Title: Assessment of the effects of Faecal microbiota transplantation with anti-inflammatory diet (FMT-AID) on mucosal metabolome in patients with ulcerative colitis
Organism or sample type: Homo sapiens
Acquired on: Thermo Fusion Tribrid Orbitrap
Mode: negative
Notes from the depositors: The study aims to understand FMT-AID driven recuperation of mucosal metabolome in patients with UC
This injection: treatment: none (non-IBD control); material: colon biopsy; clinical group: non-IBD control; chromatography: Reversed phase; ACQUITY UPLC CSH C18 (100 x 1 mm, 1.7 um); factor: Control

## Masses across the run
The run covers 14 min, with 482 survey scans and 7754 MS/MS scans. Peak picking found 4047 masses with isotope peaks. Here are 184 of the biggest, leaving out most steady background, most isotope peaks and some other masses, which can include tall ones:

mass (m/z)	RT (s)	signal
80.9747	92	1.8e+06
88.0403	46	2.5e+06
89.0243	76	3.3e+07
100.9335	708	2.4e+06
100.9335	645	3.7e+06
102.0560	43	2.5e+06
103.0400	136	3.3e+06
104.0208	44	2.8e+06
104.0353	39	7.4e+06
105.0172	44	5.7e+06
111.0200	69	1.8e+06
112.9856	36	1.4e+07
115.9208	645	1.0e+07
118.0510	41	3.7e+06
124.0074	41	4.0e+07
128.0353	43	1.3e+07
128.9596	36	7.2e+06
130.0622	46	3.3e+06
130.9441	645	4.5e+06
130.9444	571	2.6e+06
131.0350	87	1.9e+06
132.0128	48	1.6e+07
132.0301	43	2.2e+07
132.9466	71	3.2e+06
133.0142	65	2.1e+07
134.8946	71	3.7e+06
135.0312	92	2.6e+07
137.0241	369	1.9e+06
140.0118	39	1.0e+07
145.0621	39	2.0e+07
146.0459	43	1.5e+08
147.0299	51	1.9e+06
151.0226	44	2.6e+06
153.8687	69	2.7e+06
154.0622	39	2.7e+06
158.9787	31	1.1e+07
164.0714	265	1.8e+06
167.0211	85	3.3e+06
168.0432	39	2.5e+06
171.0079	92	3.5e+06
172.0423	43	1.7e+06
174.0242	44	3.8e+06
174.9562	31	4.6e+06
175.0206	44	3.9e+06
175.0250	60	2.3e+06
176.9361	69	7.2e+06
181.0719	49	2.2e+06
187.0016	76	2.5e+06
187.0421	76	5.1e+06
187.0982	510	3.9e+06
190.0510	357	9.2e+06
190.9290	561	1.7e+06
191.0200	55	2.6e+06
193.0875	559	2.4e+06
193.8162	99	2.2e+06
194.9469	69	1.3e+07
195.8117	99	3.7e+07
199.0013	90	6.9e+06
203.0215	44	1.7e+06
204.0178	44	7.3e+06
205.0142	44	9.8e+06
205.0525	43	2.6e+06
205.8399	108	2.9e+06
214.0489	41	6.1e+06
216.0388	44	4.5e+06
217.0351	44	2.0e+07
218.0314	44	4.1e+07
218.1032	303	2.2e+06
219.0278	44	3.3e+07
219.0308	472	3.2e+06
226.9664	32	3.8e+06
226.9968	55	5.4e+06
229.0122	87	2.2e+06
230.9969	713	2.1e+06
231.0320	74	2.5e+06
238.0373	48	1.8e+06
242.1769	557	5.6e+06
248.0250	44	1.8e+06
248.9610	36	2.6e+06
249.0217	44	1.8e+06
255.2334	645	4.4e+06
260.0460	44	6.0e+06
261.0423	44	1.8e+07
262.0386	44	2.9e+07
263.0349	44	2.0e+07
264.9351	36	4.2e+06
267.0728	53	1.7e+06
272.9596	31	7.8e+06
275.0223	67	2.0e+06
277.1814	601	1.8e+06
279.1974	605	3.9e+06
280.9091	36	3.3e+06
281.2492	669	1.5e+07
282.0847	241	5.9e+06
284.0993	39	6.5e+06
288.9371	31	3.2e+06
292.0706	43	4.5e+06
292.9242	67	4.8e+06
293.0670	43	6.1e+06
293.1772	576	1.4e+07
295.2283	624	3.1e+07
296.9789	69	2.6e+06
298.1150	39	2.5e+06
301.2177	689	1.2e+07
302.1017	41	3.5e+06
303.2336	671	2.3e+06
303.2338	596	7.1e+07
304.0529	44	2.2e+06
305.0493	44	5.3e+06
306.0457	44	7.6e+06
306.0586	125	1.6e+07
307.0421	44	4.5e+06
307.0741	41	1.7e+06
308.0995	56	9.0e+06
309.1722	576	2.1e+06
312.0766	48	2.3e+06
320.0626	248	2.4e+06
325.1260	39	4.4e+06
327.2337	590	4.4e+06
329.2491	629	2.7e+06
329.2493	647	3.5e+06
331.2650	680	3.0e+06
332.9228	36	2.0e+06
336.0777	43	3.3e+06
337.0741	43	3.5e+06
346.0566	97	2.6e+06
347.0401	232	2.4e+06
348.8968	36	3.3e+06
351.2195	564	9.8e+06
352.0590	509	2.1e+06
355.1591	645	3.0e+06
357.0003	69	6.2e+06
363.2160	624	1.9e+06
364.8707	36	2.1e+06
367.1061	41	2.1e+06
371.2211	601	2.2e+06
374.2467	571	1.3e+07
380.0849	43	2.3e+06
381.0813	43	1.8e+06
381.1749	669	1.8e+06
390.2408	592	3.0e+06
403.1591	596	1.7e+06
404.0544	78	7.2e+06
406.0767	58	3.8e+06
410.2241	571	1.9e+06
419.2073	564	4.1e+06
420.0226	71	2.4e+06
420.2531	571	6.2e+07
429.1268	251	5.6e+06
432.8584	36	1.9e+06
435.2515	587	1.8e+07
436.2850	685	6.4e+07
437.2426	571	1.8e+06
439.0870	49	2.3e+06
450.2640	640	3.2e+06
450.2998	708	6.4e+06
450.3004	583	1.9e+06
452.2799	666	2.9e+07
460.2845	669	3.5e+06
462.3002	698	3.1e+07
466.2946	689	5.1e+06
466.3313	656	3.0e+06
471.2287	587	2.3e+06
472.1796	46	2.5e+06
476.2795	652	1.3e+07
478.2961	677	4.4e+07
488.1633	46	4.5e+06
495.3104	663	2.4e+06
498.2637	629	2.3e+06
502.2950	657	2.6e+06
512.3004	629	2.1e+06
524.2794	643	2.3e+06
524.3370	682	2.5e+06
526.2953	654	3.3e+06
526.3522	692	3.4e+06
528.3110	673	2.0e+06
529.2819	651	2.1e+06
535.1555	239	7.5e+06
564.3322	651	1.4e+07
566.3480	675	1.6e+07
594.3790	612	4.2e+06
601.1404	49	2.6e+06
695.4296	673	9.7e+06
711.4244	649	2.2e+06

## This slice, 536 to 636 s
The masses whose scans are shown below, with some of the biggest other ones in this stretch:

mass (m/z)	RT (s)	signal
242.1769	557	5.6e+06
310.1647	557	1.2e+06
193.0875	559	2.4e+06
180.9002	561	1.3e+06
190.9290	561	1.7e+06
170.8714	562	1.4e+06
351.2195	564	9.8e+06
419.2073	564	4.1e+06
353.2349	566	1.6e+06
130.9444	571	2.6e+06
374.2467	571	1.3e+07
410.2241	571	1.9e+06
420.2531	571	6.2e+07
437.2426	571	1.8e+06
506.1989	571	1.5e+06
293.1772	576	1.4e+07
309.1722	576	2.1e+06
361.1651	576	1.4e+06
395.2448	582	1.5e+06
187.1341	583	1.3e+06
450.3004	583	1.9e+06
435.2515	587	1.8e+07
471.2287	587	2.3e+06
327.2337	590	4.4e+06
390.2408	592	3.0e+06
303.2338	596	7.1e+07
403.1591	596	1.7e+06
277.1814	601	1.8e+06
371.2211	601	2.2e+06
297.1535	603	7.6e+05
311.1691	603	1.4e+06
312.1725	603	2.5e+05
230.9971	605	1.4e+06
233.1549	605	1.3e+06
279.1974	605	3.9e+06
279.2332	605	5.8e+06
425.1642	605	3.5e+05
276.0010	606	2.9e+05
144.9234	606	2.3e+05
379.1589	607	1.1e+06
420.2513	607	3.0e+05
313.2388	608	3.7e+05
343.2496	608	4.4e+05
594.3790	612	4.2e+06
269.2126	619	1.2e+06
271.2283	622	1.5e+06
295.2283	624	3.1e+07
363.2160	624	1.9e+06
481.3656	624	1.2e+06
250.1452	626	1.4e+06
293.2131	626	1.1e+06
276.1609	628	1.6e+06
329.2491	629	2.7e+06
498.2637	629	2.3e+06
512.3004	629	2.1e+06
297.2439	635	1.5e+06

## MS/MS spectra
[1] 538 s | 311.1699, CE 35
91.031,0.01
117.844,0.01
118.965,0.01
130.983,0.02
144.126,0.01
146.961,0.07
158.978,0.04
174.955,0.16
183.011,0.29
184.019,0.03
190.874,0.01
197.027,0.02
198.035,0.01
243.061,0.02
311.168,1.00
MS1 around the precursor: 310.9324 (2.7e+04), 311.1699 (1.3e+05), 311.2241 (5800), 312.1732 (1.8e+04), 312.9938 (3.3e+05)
Ion formula C17H27O3S-; adduct and structure open. (p = 1.00). Class: Benzene and substituted derivatives.
Peak assignments: 311.168 = C17H27O3S- (precursor); 197.027 = C9H9O3S-; 184.019 = C8H8O3S-•; 183.011 = C8H7O3S-

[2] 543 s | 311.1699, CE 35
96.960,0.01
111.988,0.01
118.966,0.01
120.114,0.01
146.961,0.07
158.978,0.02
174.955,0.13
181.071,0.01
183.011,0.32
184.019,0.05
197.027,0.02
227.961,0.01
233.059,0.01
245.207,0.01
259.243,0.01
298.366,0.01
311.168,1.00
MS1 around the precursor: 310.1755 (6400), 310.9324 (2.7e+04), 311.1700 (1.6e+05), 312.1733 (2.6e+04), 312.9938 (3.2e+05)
Ion formula C17H27O3S-; adduct and structure open. (p = 1.00). Class: Benzene and substituted derivatives.
Peak assignments: 311.168 = C17H27O3S- (precursor); 197.027 = C9H9O3S-; 184.019 = C8H8O3S-•; 183.011 = C8H7O3S-

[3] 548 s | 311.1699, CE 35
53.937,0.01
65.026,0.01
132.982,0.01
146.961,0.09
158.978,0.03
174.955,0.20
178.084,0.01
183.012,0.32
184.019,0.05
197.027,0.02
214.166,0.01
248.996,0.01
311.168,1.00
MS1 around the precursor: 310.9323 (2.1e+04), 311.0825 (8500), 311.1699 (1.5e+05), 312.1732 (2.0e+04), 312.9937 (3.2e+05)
Ion formula C17H27O3S-; adduct and structure open. (p = 1.00). Class: Benzene and substituted derivatives.
Peak assignments: 311.168 = C17H27O3S- (precursor); 197.027 = C9H9O3S-; 184.019 = C8H8O3S-•; 183.012 = C8H7O3S-

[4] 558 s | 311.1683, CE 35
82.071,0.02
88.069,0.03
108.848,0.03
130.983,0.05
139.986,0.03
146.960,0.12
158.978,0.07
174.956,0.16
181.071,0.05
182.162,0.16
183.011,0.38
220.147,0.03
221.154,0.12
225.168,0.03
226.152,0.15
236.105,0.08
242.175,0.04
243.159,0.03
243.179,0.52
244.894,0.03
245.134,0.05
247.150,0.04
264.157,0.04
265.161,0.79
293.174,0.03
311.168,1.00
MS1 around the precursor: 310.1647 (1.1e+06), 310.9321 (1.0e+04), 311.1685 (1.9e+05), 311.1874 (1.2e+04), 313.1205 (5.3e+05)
Ion formula C17H27O3S-; adduct and structure open. (p = 0.99). Class: Benzene and substituted derivatives.
Peak assignments: 311.168 = C17H27O3S- (precursor); 265.161 = C16H25OS-; 247.150 = C16H23S-; 225.168 = C14H25S-; 221.154 = C14H21O2-; 183.011 = C8H7O3S-

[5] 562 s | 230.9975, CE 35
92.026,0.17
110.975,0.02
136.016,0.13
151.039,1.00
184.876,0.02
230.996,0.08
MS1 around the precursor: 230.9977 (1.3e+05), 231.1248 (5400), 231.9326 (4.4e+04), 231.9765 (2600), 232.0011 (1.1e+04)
Ion C8H7O6S-, likely [M-H]- of C8H8O6S; structure open. (p = 1.00).
Peak assignments: 230.996 = C8H7O6S- (precursor); 151.039 = C8H7O3-; 136.016 = C7H4O3-•; 92.026 = C6H4O-•
Candidates for C8H8O6S [M-H]-, with the chance of each: methyl-4-hydroxybenzoate O-sulfate, COC(=O)c1ccc(OS(=O)(=O)O)cc1 49%; Vanillin-4-sulfate, COc1cc(C=O)ccc1OS(=O)(=O)O 4%; COC(=O)c1cccc(OS(=O)(=O)O)c1 (in silico) 3%; other 44%

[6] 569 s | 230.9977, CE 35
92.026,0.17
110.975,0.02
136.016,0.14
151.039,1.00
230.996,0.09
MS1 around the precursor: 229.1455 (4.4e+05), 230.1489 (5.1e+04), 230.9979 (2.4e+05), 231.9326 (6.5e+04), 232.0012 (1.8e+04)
Ion C8H7O6S-, likely [M-H]- of C8H8O6S; structure open. (p = 1.00).
Peak assignments: 230.996 = C8H7O6S- (precursor); 151.039 = C8H7O3-; 136.016 = C7H4O3-•; 92.026 = C6H4O-•
Candidates for C8H8O6S [M-H]-, with the chance of each: methyl-4-hydroxybenzoate O-sulfate, COC(=O)c1ccc(OS(=O)(=O)O)cc1 49%; Vanillin-4-sulfate, COc1cc(C=O)ccc1OS(=O)(=O)O 4%; COC(=O)c1cccc(OS(=O)(=O)O)c1 (in silico) 3%; other 44%

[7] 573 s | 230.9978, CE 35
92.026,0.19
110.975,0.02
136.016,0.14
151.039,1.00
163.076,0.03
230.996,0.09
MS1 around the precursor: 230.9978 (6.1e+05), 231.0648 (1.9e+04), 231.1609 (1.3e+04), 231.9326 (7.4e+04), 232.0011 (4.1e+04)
Ion C8H7O6S-, likely [M-H]- of C8H8O6S; structure open. (p = 1.00).
Peak assignments: 230.996 = C8H7O6S- (precursor); 151.039 = C8H7O3-; 136.016 = C7H4O3-•; 92.026 = C6H4O-•
Candidates for C8H8O6S [M-H]-, with the chance of each: methyl-4-hydroxybenzoate O-sulfate, COC(=O)c1ccc(OS(=O)(=O)O)cc1 49%; Vanillin-4-sulfate, COc1cc(C=O)ccc1OS(=O)(=O)O 4%; COC(=O)c1cccc(OS(=O)(=O)O)c1 (in silico) 3%; other 44%

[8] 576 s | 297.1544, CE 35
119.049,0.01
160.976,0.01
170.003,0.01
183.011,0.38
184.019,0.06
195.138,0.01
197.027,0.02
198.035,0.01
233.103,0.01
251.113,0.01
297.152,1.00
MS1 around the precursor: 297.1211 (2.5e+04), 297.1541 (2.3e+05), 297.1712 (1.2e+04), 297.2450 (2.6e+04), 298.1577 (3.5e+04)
Ion C16H25O3S-, likely [M-H]- of C16H26O3S; structure open. (p = 0.99). Class: Benzene and substituted derivatives.
Peak assignments: 297.152 = C16H25O3S- (precursor); 197.027 = C9H9O3S-; 184.019 = C8H8O3S-•; 183.011 = C8H7O3S-
Candidates for C16H26O3S [M-H]-, with the chance of each: 4-decan-3-ylbenzenesulfonic acid, CCCCCCCC(CC)c1ccc(S(=O)(=O)O)cc1 19%; 4-decan-2-ylbenzenesulfonic acid, CCCCCCCCC(C)c1ccc(S(=O)(=O)O)cc1 7%; 4-decylbenzenesulfonic acid, CCCCCCCCCCc1ccc(S(=O)(=O)O)cc1 5%; 4-decan-5-ylbenzenesulfonic acid, CCCCCC(CCCC)c1ccc(S(=O)(=O)O)cc1 4%; C10-LAS, CCCCCCC(CCC)c1ccc(S(=O)(=O)O)cc1 4%; other 61%

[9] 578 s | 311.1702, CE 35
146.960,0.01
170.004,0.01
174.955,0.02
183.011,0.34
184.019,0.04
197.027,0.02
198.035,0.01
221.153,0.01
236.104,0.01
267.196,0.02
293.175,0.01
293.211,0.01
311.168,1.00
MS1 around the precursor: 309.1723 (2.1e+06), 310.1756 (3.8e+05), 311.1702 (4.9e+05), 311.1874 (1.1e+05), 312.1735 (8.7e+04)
Ion formula C17H27O3S-; adduct and structure open. (p = 1.00). Class: Benzene and substituted derivatives.
Peak assignments: 311.168 = C17H27O3S- (precursor); 267.196 = C16H27O3-; 197.027 = C9H9O3S-; 184.019 = C8H8O3S-•; 183.011 = C8H7O3S-

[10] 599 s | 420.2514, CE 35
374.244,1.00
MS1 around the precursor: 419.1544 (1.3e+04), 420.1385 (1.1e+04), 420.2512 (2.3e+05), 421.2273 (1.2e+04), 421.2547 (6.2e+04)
Tentative composition C22H34N3O5-. (p = 0.54).
Peak assignments: 374.244 = C21H32N3O3-

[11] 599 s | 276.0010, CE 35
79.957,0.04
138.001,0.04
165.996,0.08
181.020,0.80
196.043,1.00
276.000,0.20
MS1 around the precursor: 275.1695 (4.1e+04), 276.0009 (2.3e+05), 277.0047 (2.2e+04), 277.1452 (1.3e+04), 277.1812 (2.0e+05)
[M-H]- of C9H11NO5S2; a weak lead is 3-(methylthio)acetaminophen sulfate, CSc1cc(NC(C)=O)ccc1OS(=O)(=O)O or something close to it. (p = 0.53). Class: Organic sulfuric acids and derivatives.
Peak assignments: 276.000 = C9H10NO5S2- (precursor); 196.043 = C9H10NO2S-; 181.020 = C8H7NO2S-•; 165.996 = C7H4NO2S-; 138.001 = C6H4NOS-
Candidates for C9H11NO5S2 [M-H]-, with the chance of each: 3-(methylthio)acetaminophen sulfate, CSc1cc(NC(C)=O)ccc1OS(=O)(=O)O 40%; other 60%

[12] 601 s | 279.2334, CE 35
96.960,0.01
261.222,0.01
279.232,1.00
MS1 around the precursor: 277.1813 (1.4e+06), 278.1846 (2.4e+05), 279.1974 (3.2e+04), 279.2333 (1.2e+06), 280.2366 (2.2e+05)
Tentative composition C18H31O2-. A better scan would help confirm this. (p = 0.90).
Peak assignments: 279.232 = C18H31O2- (precursor); 261.222 = C18H29O-

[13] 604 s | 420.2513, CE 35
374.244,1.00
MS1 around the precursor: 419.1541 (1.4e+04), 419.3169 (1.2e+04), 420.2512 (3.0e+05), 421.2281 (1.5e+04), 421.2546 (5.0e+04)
Ion formula C22H34N3O5-; adduct and structure open. (p = 0.96). Class: Benzene and substituted derivatives. A better scan would help confirm this.
Peak assignments: 374.244 = C21H32N3O3-

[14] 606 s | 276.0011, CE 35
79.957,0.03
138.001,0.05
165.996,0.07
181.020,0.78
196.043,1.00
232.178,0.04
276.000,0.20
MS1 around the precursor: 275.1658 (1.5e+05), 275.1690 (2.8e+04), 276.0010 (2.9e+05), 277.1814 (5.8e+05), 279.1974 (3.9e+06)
[M-H]- of C9H11NO5S2; a weak lead is 3-(methylthio)acetaminophen sulfate, CSc1cc(NC(C)=O)ccc1OS(=O)(=O)O or something close to it. (p = 0.53). Class: Organic sulfuric acids and derivatives.
Peak assignments: 276.000 = C9H10NO5S2- (precursor); 196.043 = C9H10NO2S-; 181.020 = C8H7NO2S-•; 165.996 = C7H4NO2S-; 138.001 = C6H4NOS-
Candidates for C9H11NO5S2 [M-H]-, with the chance of each: 3-(methylthio)acetaminophen sulfate, CSc1cc(NC(C)=O)ccc1OS(=O)(=O)O 40%; other 60%

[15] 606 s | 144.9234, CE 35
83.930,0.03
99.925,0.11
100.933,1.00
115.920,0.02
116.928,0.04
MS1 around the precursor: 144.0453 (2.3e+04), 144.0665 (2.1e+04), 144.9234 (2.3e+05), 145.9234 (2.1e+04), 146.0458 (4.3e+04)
Reads as inorganic or metal-containing ion. (p = 0.80)

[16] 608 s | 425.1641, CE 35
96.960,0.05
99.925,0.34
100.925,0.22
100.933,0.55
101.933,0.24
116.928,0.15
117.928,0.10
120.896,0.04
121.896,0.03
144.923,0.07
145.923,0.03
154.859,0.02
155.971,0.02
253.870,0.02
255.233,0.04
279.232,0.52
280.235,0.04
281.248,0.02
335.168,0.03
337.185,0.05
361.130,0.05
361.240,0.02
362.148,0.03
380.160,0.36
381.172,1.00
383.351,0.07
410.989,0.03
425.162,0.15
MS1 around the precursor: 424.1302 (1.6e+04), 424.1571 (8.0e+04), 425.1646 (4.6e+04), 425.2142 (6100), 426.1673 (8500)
Tentative composition C19H28F3O5S-. This ion alone may not settle the call. Some main peaks are unassigned, so the spectrum may be mixed.

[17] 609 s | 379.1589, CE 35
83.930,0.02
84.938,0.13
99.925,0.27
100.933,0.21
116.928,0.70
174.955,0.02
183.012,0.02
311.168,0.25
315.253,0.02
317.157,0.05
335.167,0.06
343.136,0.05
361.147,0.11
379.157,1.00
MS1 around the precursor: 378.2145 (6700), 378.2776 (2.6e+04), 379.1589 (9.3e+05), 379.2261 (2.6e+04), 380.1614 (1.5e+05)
Reads as metal adduct ion. (p = 0.55)

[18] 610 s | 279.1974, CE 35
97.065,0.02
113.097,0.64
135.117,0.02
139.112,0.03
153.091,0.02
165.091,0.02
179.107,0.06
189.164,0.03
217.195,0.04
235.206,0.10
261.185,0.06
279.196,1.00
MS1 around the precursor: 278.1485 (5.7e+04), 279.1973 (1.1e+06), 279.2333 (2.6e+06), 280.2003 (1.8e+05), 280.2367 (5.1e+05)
A weak lead: FA 17:3;O, C17H28O3, [M-H]-. (p = 0.64) The spectrum may be mixed.
Peak assignments: 279.196 = C17H27O3- (precursor); 261.185 = C17H25O2-; 235.206 = C16H27O-; 217.195 = C16H25-; 189.164 = C14H21-; 179.107 = C11H15O2-; 139.112 = C9H15O-; 113.097 = C7H13O-

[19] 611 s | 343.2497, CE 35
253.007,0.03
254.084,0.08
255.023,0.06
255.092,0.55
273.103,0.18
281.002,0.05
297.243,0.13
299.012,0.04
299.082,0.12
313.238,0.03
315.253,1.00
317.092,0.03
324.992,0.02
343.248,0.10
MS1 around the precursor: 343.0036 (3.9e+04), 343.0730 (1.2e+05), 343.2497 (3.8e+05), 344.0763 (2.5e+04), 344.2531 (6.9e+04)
Ion formula C19H35O5-; adduct and structure open. (p = 0.99).
Peak assignments: 343.248 = C19H35O5- (precursor); 315.253 = C18H35O4-; 297.243 = C18H33O3-

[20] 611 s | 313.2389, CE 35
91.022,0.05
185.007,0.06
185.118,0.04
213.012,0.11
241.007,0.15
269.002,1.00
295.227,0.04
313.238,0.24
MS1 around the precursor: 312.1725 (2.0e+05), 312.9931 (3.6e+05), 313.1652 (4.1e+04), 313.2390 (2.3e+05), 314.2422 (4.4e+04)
Tentative composition C18H33O4-. Some main peaks are unassigned, so the spectrum may be mixed. The spectrum may be mixed.

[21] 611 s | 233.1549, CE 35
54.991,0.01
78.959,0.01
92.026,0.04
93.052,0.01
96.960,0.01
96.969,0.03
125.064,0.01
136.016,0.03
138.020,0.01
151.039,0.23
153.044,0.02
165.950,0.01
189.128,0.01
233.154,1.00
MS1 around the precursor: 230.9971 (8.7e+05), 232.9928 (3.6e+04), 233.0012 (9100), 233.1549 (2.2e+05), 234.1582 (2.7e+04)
Ion formula C15H21O2-; adduct and structure open. A better scan would help confirm this.

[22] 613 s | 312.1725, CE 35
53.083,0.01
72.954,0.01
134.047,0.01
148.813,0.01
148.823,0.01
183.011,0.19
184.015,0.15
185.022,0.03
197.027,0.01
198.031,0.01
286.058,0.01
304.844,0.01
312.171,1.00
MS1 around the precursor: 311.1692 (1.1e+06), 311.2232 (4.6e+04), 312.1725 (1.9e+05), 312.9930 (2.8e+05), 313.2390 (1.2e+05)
Ion C17H27O3S-, likely [M-H]- of C17H28O3S; structure open. (p = 0.93) Class: Benzene and substituted derivatives. What was isolated is the M+1 isotope of that ion.

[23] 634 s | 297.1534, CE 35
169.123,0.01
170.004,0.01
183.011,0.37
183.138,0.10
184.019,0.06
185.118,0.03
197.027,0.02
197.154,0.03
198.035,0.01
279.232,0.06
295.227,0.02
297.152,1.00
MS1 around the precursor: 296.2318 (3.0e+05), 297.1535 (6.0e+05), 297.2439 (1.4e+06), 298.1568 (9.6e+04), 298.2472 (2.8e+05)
Ion C16H25O3S-, likely [M-H]- of C16H26O3S; structure open. (p = 1.00). Class: Benzene and substituted derivatives.
Peak assignments: 297.152 = C16H25O3S- (precursor); 197.154 = C12H21O2-; 197.027 = C9H9O3S-; 185.118 = C10H17O3-; 184.019 = C8H8O3S-•; 183.138 = C11H19O2-; 183.011 = C8H7O3S-
Candidates for C16H26O3S [M-H]-, with the chance of each: 4-decan-3-ylbenzenesulfonic acid, CCCCCCCC(CC)c1ccc(S(=O)(=O)O)cc1 19%; 4-decan-2-ylbenzenesulfonic acid, CCCCCCCCC(C)c1ccc(S(=O)(=O)O)cc1 8%; C10-LAS, CCCCCCC(CCC)c1ccc(S(=O)(=O)O)cc1 7%; 4-decylbenzenesulfonic acid, CCCCCCCCCCc1ccc(S(=O)(=O)O)cc1 3%; other 63%

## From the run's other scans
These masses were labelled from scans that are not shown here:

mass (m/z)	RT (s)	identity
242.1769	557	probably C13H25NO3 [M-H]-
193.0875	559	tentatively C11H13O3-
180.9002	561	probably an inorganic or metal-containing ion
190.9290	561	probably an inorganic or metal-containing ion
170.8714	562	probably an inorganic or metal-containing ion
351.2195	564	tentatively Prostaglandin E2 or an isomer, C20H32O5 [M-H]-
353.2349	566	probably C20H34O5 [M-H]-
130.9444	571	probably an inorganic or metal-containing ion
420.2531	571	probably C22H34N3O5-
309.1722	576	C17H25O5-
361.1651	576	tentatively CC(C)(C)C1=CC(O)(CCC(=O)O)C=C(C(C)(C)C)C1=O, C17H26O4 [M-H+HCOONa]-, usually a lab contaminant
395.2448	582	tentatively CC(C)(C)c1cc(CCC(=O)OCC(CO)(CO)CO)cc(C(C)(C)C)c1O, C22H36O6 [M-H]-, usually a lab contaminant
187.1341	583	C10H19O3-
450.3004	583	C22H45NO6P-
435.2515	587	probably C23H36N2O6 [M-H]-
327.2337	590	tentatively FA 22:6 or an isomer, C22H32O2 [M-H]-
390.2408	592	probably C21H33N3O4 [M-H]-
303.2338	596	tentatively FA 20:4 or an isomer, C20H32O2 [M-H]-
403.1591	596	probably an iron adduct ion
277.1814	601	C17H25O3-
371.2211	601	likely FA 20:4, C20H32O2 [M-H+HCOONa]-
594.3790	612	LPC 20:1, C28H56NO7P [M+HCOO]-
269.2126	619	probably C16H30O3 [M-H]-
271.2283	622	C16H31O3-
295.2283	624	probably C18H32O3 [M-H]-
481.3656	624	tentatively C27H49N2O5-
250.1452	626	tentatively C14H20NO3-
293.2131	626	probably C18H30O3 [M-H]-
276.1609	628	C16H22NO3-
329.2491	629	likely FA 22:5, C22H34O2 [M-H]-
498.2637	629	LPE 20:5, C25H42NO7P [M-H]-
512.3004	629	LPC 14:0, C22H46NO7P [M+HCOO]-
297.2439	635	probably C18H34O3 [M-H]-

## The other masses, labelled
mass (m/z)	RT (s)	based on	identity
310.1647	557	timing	probably [M-H+HCOONa]- of the molecule that gives 242.1769 (C13H25NO3)
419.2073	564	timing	probably [M-H+HCOONa]- of the molecule that gives 351.2195 (tentatively Prostaglandin E2 or an isomer)
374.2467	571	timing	probably [M-H]- of the molecule that gives 420.2531 (C21H33N3O3)
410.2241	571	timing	probably [M+Cl]- of the molecule that gives 420.2531 (C21H33N3O3)
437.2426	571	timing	probably [M+NO3]- of the molecule that gives 420.2531 (C21H33N3O3)
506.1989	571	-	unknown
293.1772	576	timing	probably [M-H]- of the molecule that gives 361.1651 (tentatively CC(C)(C)C1=CC(O)(CCC(=O)O)C=C(C(C)(C)C)C1=O), usually a lab contaminant
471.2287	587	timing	probably [M+Cl]- of the molecule that gives 435.2515 (C23H36N2O6)
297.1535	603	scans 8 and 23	probably C16H26O3S [M-H]-
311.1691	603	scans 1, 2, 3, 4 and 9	C17H27O3S-
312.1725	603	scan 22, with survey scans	probably an isotope peak of 311.1691
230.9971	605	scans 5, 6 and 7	probably C8H8O6S [M-H]-
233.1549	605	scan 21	probably C15H21O2-
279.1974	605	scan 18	tentatively FA 17:3;O, C17H28O3 [M-H]- (the spectrum may be mixed)
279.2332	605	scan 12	tentatively C18H31O2-
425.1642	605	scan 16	tentatively C19H28F3O5S- (the spectrum may be mixed)
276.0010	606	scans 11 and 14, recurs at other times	tentatively 3-(methylthio)acetaminophen sulfate or an isomer, C9H11NO5S2 [M-H]- (perhaps background, or a peak's tail)
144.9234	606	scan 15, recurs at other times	probably an inorganic or metal-containing ion (perhaps background, or a peak's tail)
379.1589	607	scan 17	probably a metal adduct ion
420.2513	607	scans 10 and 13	tentatively C22H34N3O5-
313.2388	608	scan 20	tentatively C18H33O4- (the spectrum may be mixed)
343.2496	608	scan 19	C19H35O5-
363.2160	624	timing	probably [M-H+HCOONa]- of the molecule that gives 295.2283 (C18H32O3)

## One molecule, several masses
- At 557 s, 2 masses probably come from one molecule, C13H25NO3: 242.1769 [M-H]- and 310.1647 [M-H+HCOONa]-.
- At 564 s, 2 masses probably come from one molecule, tentatively Prostaglandin E2 or an isomer (C20H32O5): 351.2195 [M-H]- and 419.2073 [M-H+HCOONa]-.
- At 571 s, 4 masses probably come from one molecule, C21H33N3O3: 420.2531 [M+HCOO]-, 374.2467 [M-H]-, 410.2241 [M+Cl]- and 437.2426 [M+NO3]-.
- At 576 s, 2 masses probably come from one molecule, tentatively CC(C)(C)C1=CC(O)(CCC(=O)O)C=C(C(C)(C)C)C1=O (C17H26O4), usually a lab contaminant: 361.1651 [M-H+HCOONa]- and 293.1772 [M-H]-.
- At 587 s, 2 masses probably come from one molecule, C23H36N2O6: 435.2515 [M-H]- and 471.2287 [M+Cl]-.
- At 624 s, 2 masses probably come from one molecule, C18H32O3: 295.2283 [M-H]- and 363.2160 [M-H+HCOONa]-.